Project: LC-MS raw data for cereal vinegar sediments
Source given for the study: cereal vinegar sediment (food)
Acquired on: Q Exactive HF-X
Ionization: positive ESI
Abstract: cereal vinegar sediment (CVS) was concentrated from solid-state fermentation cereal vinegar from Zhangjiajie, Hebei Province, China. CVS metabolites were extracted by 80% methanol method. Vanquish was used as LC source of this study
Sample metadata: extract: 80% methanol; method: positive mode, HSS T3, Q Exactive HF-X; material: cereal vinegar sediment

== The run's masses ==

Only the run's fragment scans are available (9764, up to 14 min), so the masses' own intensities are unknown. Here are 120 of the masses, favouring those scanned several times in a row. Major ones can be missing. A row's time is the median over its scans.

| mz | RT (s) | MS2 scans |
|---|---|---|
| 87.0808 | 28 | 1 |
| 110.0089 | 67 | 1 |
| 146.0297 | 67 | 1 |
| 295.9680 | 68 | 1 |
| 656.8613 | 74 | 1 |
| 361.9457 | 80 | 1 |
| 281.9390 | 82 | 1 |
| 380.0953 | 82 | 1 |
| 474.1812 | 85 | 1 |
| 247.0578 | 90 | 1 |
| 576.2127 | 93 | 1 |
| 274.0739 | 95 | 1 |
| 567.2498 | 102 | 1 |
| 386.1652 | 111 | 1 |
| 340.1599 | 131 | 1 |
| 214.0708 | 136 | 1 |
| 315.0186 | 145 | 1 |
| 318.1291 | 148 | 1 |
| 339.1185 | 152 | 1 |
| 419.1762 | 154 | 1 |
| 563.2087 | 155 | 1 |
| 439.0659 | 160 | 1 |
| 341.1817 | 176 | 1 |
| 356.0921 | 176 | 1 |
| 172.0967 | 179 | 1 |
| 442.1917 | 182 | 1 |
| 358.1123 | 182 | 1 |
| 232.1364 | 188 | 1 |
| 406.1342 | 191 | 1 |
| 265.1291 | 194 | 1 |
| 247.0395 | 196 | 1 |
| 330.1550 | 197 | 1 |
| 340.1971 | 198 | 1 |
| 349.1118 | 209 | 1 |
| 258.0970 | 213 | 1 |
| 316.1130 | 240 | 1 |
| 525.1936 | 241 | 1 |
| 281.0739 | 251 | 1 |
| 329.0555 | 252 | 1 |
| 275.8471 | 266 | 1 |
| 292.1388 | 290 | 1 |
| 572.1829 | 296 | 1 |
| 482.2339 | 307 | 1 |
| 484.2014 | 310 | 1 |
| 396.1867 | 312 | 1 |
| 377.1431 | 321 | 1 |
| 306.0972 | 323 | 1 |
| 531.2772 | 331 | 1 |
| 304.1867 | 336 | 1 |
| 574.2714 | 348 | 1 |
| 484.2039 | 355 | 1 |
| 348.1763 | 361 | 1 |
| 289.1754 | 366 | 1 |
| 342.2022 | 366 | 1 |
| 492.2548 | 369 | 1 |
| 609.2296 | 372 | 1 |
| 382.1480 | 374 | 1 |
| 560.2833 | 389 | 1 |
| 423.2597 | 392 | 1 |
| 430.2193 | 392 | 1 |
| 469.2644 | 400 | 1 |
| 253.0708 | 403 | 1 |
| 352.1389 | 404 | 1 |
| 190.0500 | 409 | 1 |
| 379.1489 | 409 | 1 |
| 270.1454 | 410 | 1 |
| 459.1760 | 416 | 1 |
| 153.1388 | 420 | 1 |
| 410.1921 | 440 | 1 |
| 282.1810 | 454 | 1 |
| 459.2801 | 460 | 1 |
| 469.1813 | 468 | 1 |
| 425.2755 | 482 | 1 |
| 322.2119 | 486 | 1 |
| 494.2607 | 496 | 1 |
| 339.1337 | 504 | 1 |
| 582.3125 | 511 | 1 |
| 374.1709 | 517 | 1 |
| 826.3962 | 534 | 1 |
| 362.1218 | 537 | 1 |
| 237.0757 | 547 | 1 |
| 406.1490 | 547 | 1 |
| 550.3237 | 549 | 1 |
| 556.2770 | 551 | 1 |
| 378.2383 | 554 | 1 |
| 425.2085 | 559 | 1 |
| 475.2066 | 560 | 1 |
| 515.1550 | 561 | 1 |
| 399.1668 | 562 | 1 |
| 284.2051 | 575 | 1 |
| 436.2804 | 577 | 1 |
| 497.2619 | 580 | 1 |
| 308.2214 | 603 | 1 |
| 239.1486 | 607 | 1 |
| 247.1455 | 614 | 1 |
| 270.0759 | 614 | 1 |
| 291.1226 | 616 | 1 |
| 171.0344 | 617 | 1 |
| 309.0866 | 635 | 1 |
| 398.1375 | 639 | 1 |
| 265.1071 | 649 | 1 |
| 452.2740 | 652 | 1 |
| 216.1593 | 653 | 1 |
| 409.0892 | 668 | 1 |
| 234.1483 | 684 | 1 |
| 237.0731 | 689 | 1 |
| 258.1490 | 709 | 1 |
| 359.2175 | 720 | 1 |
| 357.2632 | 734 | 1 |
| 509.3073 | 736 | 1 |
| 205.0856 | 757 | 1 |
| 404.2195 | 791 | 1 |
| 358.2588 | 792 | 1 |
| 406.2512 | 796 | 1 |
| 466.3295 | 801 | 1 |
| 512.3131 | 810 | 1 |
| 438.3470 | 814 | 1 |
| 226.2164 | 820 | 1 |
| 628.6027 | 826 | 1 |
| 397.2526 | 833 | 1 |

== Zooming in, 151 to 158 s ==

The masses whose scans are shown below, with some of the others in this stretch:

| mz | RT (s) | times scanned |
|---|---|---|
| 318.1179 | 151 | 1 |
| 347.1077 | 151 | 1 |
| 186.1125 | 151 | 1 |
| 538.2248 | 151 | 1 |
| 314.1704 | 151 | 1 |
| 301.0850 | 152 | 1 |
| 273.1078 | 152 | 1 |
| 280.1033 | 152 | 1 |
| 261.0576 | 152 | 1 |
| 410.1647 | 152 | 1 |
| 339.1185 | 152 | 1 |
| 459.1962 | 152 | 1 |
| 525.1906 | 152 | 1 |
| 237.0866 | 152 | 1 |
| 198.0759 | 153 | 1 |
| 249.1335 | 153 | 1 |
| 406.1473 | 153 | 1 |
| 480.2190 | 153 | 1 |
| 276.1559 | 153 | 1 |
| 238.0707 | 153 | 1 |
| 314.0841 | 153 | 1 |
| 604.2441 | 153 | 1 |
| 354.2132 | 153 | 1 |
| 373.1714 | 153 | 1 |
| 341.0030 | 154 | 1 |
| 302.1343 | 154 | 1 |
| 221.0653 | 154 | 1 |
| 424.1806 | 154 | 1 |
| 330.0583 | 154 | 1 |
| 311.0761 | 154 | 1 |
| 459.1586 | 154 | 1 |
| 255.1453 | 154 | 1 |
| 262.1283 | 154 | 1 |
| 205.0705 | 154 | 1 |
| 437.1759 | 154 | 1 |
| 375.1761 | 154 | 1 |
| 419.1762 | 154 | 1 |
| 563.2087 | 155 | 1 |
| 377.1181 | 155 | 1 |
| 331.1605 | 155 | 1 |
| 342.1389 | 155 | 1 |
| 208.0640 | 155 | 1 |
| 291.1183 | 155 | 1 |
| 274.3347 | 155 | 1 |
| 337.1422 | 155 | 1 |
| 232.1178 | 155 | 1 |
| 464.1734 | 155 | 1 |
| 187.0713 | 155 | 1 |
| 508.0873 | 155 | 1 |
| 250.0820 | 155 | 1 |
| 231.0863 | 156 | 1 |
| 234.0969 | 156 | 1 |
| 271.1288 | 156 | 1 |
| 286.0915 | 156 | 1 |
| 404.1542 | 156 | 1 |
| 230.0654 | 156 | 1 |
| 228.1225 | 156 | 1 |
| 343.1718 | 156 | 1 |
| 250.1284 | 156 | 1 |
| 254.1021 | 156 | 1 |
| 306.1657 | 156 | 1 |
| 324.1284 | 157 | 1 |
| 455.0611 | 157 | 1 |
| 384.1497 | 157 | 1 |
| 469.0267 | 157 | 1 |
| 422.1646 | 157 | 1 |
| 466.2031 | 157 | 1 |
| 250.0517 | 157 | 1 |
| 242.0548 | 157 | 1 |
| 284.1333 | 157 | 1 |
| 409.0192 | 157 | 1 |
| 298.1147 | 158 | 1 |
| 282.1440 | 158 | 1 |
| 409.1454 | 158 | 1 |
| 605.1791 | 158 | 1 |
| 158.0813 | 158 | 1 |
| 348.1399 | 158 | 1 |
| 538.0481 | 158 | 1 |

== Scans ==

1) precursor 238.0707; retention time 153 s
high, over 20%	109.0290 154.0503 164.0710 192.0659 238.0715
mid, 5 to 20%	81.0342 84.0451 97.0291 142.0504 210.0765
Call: Ion formula C11H12NO5+; adduct and structure open. Class: Carboxylic acids and derivatives.
Annotated peaks:
  m/z 81.0342 C5H5O+
  m/z 84.0451 C4H6NO+
  m/z 97.0291 C5H5O2+
  m/z 109.0290 C6H5O2+
  m/z 142.0504 C6H8NO3+ (loss of C5H4O2)
  m/z 154.0503 C7H8NO3+ (loss of C4H4O2)
  m/z 164.0710 C9H10NO2+ (loss of C2H2O3)
  m/z 192.0659 C10H10NO3+ (loss of CH2O2)
  m/z 210.0765 C10H12NO4+ (loss of CO)
  m/z 238.0715 C11H12NO5+ precursor

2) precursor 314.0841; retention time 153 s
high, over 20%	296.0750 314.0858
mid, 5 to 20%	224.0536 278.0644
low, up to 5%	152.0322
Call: Tentatively N-Fructosyl pyroglutamate, O=C(O)C1CCC(=O)N1CC1(O)OC(CO)C(O)C1O or a related isomer (C11H17NO8, [M+Na]+).
Ranked candidates for C11H17NO8 [M+Na]+:
  N-Fructosyl pyroglutamate, O=C(O)C1CCC(=O)N1CC1(O)OC(CO)C(O)C1O, p=0.18
  O=C(O)C1CCC(=O)N1CC1(O)OCC(O)C(O)C1O, p=0.09
  other, p=0.73
Annotated peaks:
  m/z 152.0322 C5H7NNaO3+
  m/z 224.0536 C8H11NNaO5+ (loss of C3H6O3)
  m/z 296.0750 C11H15NNaO7+ (loss of H2O)
  m/z 314.0858 C11H17NNaO8+ precursor

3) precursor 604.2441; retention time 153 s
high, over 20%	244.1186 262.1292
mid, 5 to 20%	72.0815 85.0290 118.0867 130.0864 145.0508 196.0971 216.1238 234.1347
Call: C23H42NO17+; most likely C23H41NO17 as [M+H]+. No structure assigned.
Annotated peaks:
  m/z 72.0815 C4H10N+
  m/z 85.0290 C4H5O2+
  m/z 118.0867 C5H12NO2+
  m/z 130.0864 C6H12NO2+
  m/z 145.0508 C6H9O4+
  m/z 196.0971 C10H14NO3+
  m/z 216.1238 C10H18NO4+
  m/z 234.1347 C10H20NO5+
  m/z 244.1186 C11H18NO5+
  m/z 262.1292 C11H20NO6+

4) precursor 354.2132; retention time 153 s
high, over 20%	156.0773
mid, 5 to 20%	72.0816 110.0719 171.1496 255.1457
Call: Tentatively CC(C)C(N)C(=O)NC(C(=O)NC(Cc1cnc[nH]1)C(=O)O)C(C)C or a related isomer (C16H27N5O4, [M+H]+). Class: Polypeptides.
Ranked candidates for C16H27N5O4 [M+H]+:
  CC(C)C(N)C(=O)NC(C(=O)NC(Cc1cnc[nH]1)C(=O)O)C(C)C, p=0.25
  other, p=0.75
Annotated peaks:
  m/z 72.0816 C4H10N+
  m/z 110.0719 C5H8N3+
  m/z 156.0773 C6H10N3O2+
  m/z 171.1496 C9H19N2O+
  m/z 255.1457 C11H19N4O3+ (loss of C5H9NO)

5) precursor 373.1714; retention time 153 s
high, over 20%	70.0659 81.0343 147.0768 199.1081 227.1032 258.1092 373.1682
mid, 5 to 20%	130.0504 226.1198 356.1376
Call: C15H25N4O7+; most likely C15H24N4O7 as [M+H]+. No structure assigned. Class: Carboxylic acids and derivatives.
Annotated peaks:
  m/z 70.0659 C4H8N+
  m/z 81.0343 C5H5O+
  m/z 130.0504 C5H8NO3+
  m/z 147.0768 C5H11N2O3+
  m/z 199.1081 C9H15N2O3+
  m/z 226.1198 C10H16N3O3+
  m/z 227.1032 C10H15N2O4+
  m/z 258.1092 C10H16N3O5+

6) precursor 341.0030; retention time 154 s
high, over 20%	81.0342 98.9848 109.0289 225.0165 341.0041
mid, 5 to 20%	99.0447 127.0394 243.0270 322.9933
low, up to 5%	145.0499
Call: C6H15O12P2+; most likely C6H14O12P2 as [M+H]+. No structure assigned. Class: Organooxygen compounds.
Ranked candidates for C6H14O12P2 [M+H]+:
  1,6-di-O-phosphono-fructose, O=C(COP(=O)(O)O)C(O)C(O)C(O)COP(=O)(O)O, p=0.16
  Fosfructose, O=P(O)(O)OCC1OC(O)(COP(=O)(O)O)C(O)C1O, p=0.14
  1D-Myo-inositol 1,3-bisphosphate, O=P(O)(O)OC1C(O)C(O)C(O)C(OP(=O)(O)O)C1O, p=0.09
  Glucose-1,6-diphosphate, O=P(O)(O)OCC1OC(OP(=O)(O)O)C(O)C(O)C1O, p=0.07
  O=P(O)(O)OCC1OC(O)C(OP(=O)(O)O)C(O)C1O (in silico), p=0.04
  other, p=0.50
Annotated peaks:
  m/z 81.0342 C5H5O+
  m/z 98.9848 H4O4P+
  m/z 99.0447 C5H7O2+
  m/z 109.0289 C6H5O2+
  m/z 127.0394 C6H7O3+
  m/z 145.0499 C6H9O4+
  m/z 243.0270 C6H12O8P+ (loss of H3PO4)
  m/z 322.9933 C6H13O11P2+ (loss of H2O)
  m/z 341.0041 C6H15O12P2+ precursor

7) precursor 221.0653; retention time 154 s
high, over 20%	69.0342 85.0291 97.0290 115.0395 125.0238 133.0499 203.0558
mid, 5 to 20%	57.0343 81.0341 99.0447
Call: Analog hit: Glucono-1,5-lactone | O=C1OC(CO)C(O)C(O)C1O | [M+H]+ | delta +42.0106 | +C2H2O. (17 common, 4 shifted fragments) Ion C8H13O7+, neutral C8H12O7. Treat the relationship as a lead only.
Annotated peaks:
  m/z 57.0343 C3H5O+
  m/z 69.0342 C4H5O+
  m/z 81.0341 C5H5O+
  m/z 85.0291 C4H5O2+
  m/z 97.0290 C5H5O2+
  m/z 99.0447 C5H7O2+
  m/z 115.0395 C5H7O3+
  m/z 125.0238 C6H5O3+
  m/z 133.0499 C5H9O4+ (loss of C3H4O3)

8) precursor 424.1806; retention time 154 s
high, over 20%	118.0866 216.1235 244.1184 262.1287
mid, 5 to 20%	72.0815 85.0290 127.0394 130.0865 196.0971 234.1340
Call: Ion formula C17H30NO11+; adduct and structure open.
Annotated peaks:
  m/z 72.0815 C4H10N+
  m/z 85.0290 C4H5O2+
  m/z 118.0866 C5H12NO2+
  m/z 127.0394 C6H7O3+
  m/z 130.0865 C6H12NO2+
  m/z 196.0971 C10H14NO3+
  m/z 216.1235 C10H18NO4+
  m/z 234.1340 C10H20NO5+
  m/z 244.1184 C11H18NO5+

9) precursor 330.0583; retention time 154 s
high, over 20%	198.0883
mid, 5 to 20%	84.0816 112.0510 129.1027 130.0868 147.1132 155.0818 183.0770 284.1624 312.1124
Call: Elutes with scan 2, and the two masses fit one molecule, C11H17NO8, as [M+Na]+ there and [M+K]+ here. The ion is then C11H17KNO8+.

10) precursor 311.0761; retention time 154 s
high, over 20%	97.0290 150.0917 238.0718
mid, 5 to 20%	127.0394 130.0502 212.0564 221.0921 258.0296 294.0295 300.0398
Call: Low-mass fragments fit 130.0502 C5H8NO3+, 127.0394 C6H7O3+, 97.0290 C5H5O2+.

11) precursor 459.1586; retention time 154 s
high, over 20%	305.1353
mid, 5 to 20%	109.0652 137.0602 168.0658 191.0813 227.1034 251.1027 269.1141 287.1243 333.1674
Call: Ion formula probably C17H28N2NaO11+. This ion alone may not settle the call.
Annotated peaks:
  m/z 109.0652 C7H9O+
  m/z 137.0602 C8H9O2+
  m/z 168.0658 C8H10NO3+
  m/z 227.1034 C10H15N2O4+
  m/z 269.1141 C12H17N2O5+
  m/z 287.1243 C12H19N2O6+
  m/z 305.1353 C12H21N2O7+
  m/z 333.1674 C14H25N2O7+

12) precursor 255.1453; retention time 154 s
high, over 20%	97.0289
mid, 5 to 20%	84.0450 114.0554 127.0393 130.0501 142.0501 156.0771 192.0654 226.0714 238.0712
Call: C11H19N4O3+; most likely C11H18N4O3 as [M+H]+. No structure assigned. Class: Carboxylic acids and derivatives.
Annotated peaks:
  m/z 84.0450 C4H6NO+
  m/z 97.0289 C5H5O2+
  m/z 114.0554 C5H8NO2+
  m/z 127.0393 C6H7O3+
  m/z 130.0501 C5H8NO3+
  m/z 142.0501 C6H8NO3+
  m/z 156.0771 C6H10N3O2+ (loss of C5H9NO)

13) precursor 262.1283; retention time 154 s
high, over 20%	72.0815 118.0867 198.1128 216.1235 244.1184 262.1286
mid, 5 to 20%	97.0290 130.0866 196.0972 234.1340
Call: Ion formula C11H20NO6+; adduct and structure open. Class: Carboxylic acids and derivatives.
Annotated peaks:
  m/z 72.0815 C4H10N+
  m/z 97.0290 C5H5O2+
  m/z 118.0867 C5H12NO2+
  m/z 130.0866 C6H12NO2+
  m/z 196.0972 C10H14NO3+
  m/z 198.1128 C10H16NO3+ (loss of CH2O2 + H2O)
  m/z 216.1235 C10H18NO4+ (loss of CH2O2)
  m/z 234.1340 C10H20NO5+ (loss of CO)
  m/z 244.1184 C11H18NO5+ (loss of H2O)
  m/z 262.1286 C11H20NO6+ precursor

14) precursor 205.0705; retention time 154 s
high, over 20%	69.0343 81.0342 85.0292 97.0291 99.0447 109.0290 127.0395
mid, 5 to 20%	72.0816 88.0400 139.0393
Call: Ion formula C8H13O6+; adduct and structure open.
Annotated peaks:
  m/z 69.0343 C4H5O+
  m/z 81.0342 C5H5O+
  m/z 85.0292 C4H5O2+
  m/z 97.0291 C5H5O2+
  m/z 99.0447 C5H7O2+
  m/z 109.0290 C6H5O2+
  m/z 127.0395 C6H7O3+ (loss of C2H6O3)
  m/z 139.0393 C7H7O3+

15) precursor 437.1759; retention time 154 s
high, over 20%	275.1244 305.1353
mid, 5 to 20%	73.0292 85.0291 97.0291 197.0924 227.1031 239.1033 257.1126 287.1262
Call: C17H29N2O11+; most likely C17H28N2O11 as [M+H]+. No structure assigned.
Annotated peaks:
  m/z 73.0292 C3H5O2+
  m/z 85.0291 C4H5O2+
  m/z 97.0291 C5H5O2+
  m/z 197.0924 C9H13N2O3+
  m/z 227.1031 C10H15N2O4+
  m/z 239.1033 C11H15N2O4+
  m/z 275.1244 C11H19N2O6+
  m/z 305.1353 C12H21N2O7+

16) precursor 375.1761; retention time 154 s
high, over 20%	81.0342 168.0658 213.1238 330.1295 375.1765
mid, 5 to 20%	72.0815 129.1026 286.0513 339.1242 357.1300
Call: Ranked ion formulas (unconfirmed): C16H27N2O8+, score 0.20. Losses from the precursor: C6H10O5 to 213.1238. Low-mass fragments fit 129.1026 C6H13N2O+, 81.0342 C5H5O+, 72.0815 C4H10N+.

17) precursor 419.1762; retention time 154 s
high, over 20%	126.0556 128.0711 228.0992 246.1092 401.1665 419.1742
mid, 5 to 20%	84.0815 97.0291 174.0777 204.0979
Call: Low-mass fragments fit 128.0711 C6H10NO2+, 126.0556 C6H8NO2+, 97.0291 C5H5O2+, 84.0815 C5H10N+. Commonly read as 84.0815 (lysine or pipecolate immonium), though other structures fit.

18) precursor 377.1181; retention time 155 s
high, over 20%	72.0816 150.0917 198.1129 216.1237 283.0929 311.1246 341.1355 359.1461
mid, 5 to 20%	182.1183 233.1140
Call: Ranked ion formulas (unconfirmed): C14H21N2O10+, score 0.35. Low-mass fragments fit 150.0917 C9H12NO+, 72.0816 C4H10N+.

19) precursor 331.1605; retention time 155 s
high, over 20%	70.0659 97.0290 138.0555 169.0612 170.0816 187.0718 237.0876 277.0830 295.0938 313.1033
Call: Low-mass fragments fit 170.0816 C8H12NO3+, 169.0612 C7H9N2O3+, 138.0555 C7H8NO2+, 97.0290 C5H5O2+, 70.0659 C4H8N+. Commonly read as 70.0659 (proline immonium), though other structures fit.

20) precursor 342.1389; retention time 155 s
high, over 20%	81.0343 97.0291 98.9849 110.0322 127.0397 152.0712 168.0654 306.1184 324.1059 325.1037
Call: Losses from the precursor: 2 H2O to 306.1184. Low-mass fragments fit 152.0712 C8H10NO2+, 127.0397 C6H7O3+, 97.0291 C5H5O2+, 81.0343 C5H5O+.

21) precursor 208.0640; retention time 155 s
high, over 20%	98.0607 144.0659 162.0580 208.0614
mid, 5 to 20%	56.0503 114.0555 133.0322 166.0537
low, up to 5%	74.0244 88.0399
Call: C7H14NO4S+; most likely C7H13NO4S as [M+H]+. No structure assigned. Class: Carboxylic acids and derivatives.
Ranked candidates for C7H13NO4S [M+H]+:
  N-Acetylmethionine sulfoxide, CC(=O)NC(CCS(C)=O)C(=O)O, p=0.23
  other, p=0.77
Annotated peaks:
  m/z 56.0503 C3H6N+
  m/z 74.0244 C2H4NO2+
  m/z 88.0399 C3H6NO2+
  m/z 98.0607 C5H8NO+
  m/z 114.0555 C5H8NO2+ (loss of C2H6O2S)
  m/z 133.0322 C5H9O2S+ (loss of C2H5NO2)
  m/z 144.0659 C6H10NO3+ (loss of CH4OS)
  m/z 166.0537 C5H12NO3S+ (loss of C2H2O)

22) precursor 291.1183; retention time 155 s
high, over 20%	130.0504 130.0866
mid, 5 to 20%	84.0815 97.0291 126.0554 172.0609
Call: Ion formula C11H19N2O7+; adduct and structure open. Class: Carboxylic acids and derivatives.
Annotated peaks:
  m/z 84.0815 C5H10N+
  m/z 97.0291 C5H5O2+
  m/z 126.0554 C6H8NO2+
  m/z 130.0504 C5H8NO3+
  m/z 130.0866 C6H12NO2+
  m/z 172.0609 C7H10NO4+

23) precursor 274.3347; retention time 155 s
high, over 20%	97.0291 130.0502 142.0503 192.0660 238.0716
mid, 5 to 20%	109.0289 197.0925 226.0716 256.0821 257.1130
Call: No confident match or formula.

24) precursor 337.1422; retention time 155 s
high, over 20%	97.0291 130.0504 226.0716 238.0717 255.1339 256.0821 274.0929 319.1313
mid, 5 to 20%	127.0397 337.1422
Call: Low-mass fragments fit 130.0504 C5H8NO3+, 127.0397 C6H7O3+, 97.0291 C5H5O2+.

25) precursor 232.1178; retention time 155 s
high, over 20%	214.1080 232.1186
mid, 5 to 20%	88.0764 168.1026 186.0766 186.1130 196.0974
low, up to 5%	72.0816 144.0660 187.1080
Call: Ion formula C10H18NO5+; adduct and structure open.
Annotated peaks:
  m/z 72.0816 C4H10N+
  m/z 88.0764 C4H10NO+
  m/z 144.0660 C6H10NO3+ (loss of C4H8O2)
  m/z 168.1026 C9H14NO2+ (loss of CH2O2 + H2O)
  m/z 186.0766 C8H12NO4+ (loss of C2H6O)
  m/z 186.1130 C9H16NO3+ (loss of CH2O2)
  m/z 196.0974 C10H14NO3+ (loss of 2 H2O)
  m/z 214.1080 C10H16NO4+ (loss of H2O)
  m/z 232.1186 C10H18NO5+ precursor

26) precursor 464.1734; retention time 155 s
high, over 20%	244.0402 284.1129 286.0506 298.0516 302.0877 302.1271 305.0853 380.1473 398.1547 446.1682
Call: Not annotated.

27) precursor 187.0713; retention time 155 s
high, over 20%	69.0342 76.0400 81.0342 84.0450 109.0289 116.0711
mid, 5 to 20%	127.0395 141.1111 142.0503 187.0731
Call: Ion formula C7H11N2O4+; adduct and structure open. Class: Carboxylic acids and derivatives.
Annotated peaks:
  m/z 69.0342 C4H5O+
  m/z 76.0400 C2H6NO2+
  m/z 81.0342 C5H5O+
  m/z 84.0450 C4H6NO+
  m/z 109.0289 C6H5O2+ (loss of CH6N2O2)
  m/z 116.0711 C5H10NO2+ (loss of C2HNO2)
  m/z 127.0395 C6H7O3+ (loss of CH4N2O)
  m/z 142.0503 C6H8NO3+ (loss of CH3NO)
  m/z 187.0731 C7H11N2O4+ precursor

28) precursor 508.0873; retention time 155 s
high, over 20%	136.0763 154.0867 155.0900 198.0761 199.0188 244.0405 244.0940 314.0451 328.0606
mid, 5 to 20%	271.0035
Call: Low-mass fragments fit 154.0867 C8H12NO2+, 136.0763 C8H10NO+. Commonly read as 136.0763 (tyrosine immonium), though other structures fit.

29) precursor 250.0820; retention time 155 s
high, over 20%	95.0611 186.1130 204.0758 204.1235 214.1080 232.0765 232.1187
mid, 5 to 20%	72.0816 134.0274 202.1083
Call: Low-mass fragments fit 95.0611 C5H7N2+, 72.0816 C4H10N+.

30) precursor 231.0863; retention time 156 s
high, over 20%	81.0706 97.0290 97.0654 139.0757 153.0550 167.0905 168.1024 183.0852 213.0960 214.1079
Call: Ion formula probably C10H15O6+.
Annotated peaks:
  m/z 81.0706 C6H9+
  m/z 97.0290 C5H5O2+
  m/z 97.0654 C6H9O+
  m/z 139.0757 C8H11O2+ (loss of C2H4O4)
  m/z 153.0550 C8H9O3+ (loss of C2H6O3)

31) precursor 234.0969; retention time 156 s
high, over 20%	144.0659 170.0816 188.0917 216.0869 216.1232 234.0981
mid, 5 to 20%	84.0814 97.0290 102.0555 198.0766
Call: Tentatively CC(NC(C=O)C(O)C(O)C(O)CO)C(=O)O or a related isomer (C9H17NO7, [M+H-H2O]+).
Ranked candidates for C9H17NO7 [M+H-H2O]+:
  CC(NC(C=O)C(O)C(O)C(O)CO)C(=O)O, p=0.36
  other, p=0.64
Annotated peaks:
  m/z 84.0814 C5H10N+
  m/z 97.0290 C5H5O2+
  m/z 102.0555 C4H8NO2+
  m/z 144.0659 C6H10NO3+ (loss of C3H6O3)
  m/z 170.0816 C8H12NO3+ (loss of CH2O2 + H2O)
  m/z 188.0917 C8H14NO4+ (loss of CH2O2)
  m/z 198.0766 C9H12NO4+ (loss of 2 H2O)
  m/z 216.0869 C9H14NO5+ (loss of H2O)
  m/z 234.0981 C9H16NO6+ precursor

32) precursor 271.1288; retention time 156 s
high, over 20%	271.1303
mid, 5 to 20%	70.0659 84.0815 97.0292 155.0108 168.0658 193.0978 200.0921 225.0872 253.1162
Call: Ion formula probably C12H19N2O5+. This scan alone may not settle the call.
Annotated peaks:
  m/z 70.0659 C4H8N+
  m/z 84.0815 C5H10N+
  m/z 97.0292 C5H5O2+
  m/z 168.0658 C8H10NO3+
  m/z 193.0978 C10H13N2O2+ (loss of C2H6O3)
  m/z 200.0921 C9H14NO4+ (loss of C3H5NO)
  m/z 225.0872 C10H13N2O4+ (loss of C2H6O)
  m/z 271.1303 C12H19N2O5+ precursor

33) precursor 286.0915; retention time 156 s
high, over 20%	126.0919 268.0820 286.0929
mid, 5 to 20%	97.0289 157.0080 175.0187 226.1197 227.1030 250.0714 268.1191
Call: Ion formula probably C12H16NO7+.
Annotated peaks:
  m/z 97.0289 C5H5O2+
  m/z 126.0919 C7H12NO+
  m/z 250.0714 C12H12NO5+ (loss of 2 H2O)
  m/z 268.0820 C12H14NO6+ (loss of H2O)
  m/z 286.0929 C12H16NO7+ precursor

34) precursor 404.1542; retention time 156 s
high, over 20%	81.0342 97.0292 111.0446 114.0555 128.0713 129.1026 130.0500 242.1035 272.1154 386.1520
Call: Ion formula probably C17H26NO10+.
Annotated peaks:
  m/z 81.0342 C5H5O+
  m/z 97.0292 C5H5O2+
  m/z 111.0446 C6H7O2+
  m/z 114.0555 C5H8NO2+
  m/z 128.0713 C6H10NO2+
  m/z 130.0500 C5H8NO3+
  m/z 242.1035 C11H16NO5+

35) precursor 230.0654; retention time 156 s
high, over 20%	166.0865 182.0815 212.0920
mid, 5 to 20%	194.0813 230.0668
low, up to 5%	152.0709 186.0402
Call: Ion formula probably C9H12NO6+. This scan alone may not settle the call.

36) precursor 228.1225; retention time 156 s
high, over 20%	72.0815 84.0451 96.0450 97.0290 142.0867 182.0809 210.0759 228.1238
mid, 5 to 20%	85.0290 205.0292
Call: Ion formula C11H18NO4+; adduct and structure open.
Annotated peaks:
  m/z 72.0815 C4H10N+
  m/z 84.0451 C4H6NO+
  m/z 85.0290 C4H5O2+
  m/z 96.0450 C5H6NO+
  m/z 97.0290 C5H5O2+
  m/z 142.0867 C7H12NO2+ (loss of C4H6O2)
  m/z 228.1238 C11H18NO4+ precursor

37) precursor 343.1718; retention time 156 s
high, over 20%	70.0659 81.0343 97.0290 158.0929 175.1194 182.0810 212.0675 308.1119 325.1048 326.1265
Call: Low-mass fragments fit 158.0929 C6H12N3O2+, 97.0290 C5H5O2+, 81.0343 C5H5O+, 70.0659 C4H8N+. Commonly read as 70.0659 (proline immonium), though other structures fit.

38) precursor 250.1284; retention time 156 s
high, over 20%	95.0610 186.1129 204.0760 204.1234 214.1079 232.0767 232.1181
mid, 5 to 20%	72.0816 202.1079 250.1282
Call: C10H20NO6+; most likely C10H19NO6 as [M+H]+. No structure assigned. Class: Carboxylic acids and derivatives.
Annotated peaks:
  m/z 72.0816 C4H10N+
  m/z 186.1129 C9H16NO3+ (loss of CH2O2 + H2O)
  m/z 202.1079 C9H16NO4+ (loss of CH4O2)
  m/z 204.1234 C9H18NO4+ (loss of CH2O2)
  m/z 214.1079 C10H16NO4+ (loss of 2 H2O)
  m/z 232.1181 C10H18NO5+ (loss of H2O)
  m/z 250.1282 C10H20NO6+ precursor

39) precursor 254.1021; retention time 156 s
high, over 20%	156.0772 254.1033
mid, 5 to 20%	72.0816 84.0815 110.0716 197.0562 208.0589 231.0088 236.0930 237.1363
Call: Ion formula probably C12H16NO5+. This scan alone may not settle the call.

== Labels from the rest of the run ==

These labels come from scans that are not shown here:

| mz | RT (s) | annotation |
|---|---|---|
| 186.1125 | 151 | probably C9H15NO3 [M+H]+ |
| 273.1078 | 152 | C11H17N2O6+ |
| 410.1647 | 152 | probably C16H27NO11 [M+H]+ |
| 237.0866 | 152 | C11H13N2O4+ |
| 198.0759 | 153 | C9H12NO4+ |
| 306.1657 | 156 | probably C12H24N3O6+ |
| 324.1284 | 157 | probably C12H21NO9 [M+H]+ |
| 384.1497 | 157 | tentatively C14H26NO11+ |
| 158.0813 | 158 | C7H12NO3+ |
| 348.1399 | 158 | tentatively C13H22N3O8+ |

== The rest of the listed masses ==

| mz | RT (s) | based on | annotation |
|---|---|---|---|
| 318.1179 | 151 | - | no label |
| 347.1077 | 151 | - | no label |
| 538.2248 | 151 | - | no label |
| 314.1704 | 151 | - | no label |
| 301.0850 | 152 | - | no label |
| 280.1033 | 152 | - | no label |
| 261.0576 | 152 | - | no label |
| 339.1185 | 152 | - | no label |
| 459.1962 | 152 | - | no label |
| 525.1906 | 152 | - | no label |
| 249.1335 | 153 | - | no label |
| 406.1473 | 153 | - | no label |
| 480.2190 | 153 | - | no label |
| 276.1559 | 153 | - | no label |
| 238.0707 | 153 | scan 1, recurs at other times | C11H12NO5+ (perhaps background, or a peak's tail) |
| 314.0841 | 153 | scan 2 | tentatively N-Fructosyl pyroglutamate or an isomer, C11H17NO8 [M+Na]+ |
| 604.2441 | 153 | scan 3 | probably C23H41NO17 [M+H]+ |
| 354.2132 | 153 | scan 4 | tentatively CC(C)C(N)C(=O)NC(C(=O)NC(Cc1cnc[nH]1)C(=O)O)C(C)C or an isomer, C16H27N5O4 [M+H]+ |
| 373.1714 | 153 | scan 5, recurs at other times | probably C15H24N4O7 [M+H]+ (perhaps background, or a peak's tail) |
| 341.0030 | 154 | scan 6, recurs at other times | probably C6H14O12P2 [M+H]+ (perhaps background, or a peak's tail) |
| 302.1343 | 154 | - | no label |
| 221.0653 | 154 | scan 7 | probably C8H12O7 [M+H]+ |
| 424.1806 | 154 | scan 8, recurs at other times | C17H30NO11+ (perhaps background, or a peak's tail) |
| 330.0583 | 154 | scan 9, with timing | probably [M+K]+ of the molecule that gives 314.0841 (tentatively N-Fructosyl pyroglutamate or an isomer) |
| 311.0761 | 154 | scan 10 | no label |
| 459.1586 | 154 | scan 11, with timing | probably [M+Na]+ of the molecule that gives 437.1759 (C17H28N2O11) |
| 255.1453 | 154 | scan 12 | probably C11H18N4O3 [M+H]+ |
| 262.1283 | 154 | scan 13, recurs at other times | C11H20NO6+ (perhaps background, or a peak's tail) |
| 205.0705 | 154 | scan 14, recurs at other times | C8H13O6+ (perhaps background, or a peak's tail) |
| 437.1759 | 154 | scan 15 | probably C17H28N2O11 [M+H]+ |
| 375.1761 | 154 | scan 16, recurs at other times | no label (perhaps background, or a peak's tail) |
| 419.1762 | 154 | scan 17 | no label |
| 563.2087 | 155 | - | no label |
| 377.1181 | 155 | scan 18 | no label |
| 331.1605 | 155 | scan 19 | no label |
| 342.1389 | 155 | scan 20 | no label |
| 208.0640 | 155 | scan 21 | probably C7H13NO4S [M+H]+ |
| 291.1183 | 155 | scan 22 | C11H19N2O7+ |
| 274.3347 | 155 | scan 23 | no label |
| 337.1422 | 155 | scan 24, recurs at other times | no label (perhaps background, or a peak's tail) |
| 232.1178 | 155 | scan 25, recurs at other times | C10H18NO5+ (perhaps background, or a peak's tail) |
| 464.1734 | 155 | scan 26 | no label |
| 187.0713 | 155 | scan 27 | C7H11N2O4+ |
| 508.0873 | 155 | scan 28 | no label |
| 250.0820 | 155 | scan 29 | no label |
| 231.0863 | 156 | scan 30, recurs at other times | tentatively C10H15O6+ (perhaps background, or a peak's tail) |
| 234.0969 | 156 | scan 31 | tentatively CC(NC(C=O)C(O)C(O)C(O)CO)C(=O)O or an isomer, C9H17NO7 [M+H-H2O]+ |
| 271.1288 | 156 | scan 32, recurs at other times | tentatively C12H19N2O5+ (perhaps background, or a peak's tail) |
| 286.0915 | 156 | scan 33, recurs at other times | tentatively C12H16NO7+ (perhaps background, or a peak's tail) |
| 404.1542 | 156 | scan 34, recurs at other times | tentatively C17H26NO10+ (perhaps background, or a peak's tail) |
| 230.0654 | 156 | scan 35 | tentatively C9H12NO6+ |
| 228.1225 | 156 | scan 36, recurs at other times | C11H18NO4+ (perhaps background, or a peak's tail) |
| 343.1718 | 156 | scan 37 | no label |
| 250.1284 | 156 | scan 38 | probably C10H19NO6 [M+H]+ |
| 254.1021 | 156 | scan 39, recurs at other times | tentatively C12H16NO5+ (perhaps background, or a peak's tail) |
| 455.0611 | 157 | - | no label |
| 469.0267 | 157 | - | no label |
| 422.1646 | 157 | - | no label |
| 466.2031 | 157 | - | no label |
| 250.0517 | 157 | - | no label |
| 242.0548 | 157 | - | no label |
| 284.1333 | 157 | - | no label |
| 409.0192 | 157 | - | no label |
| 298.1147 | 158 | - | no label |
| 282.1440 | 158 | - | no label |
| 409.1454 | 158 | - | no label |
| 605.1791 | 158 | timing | probably [2M+Na]+ of the molecule that gives 314.0841 (tentatively N-Fructosyl pyroglutamate or an isomer) |
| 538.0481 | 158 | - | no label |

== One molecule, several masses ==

- At 153 s, 3 masses probably come from one molecule, tentatively N-Fructosyl pyroglutamate or an isomer (C11H17NO8): 314.0841 [M+Na]+, 330.0583 [M+K]+ and 605.1791 [2M+Na]+.
- At 154 s, 2 masses probably come from one molecule, C17H28N2O11: 437.1759 [M+H]+ and 459.1586 [M+Na]+.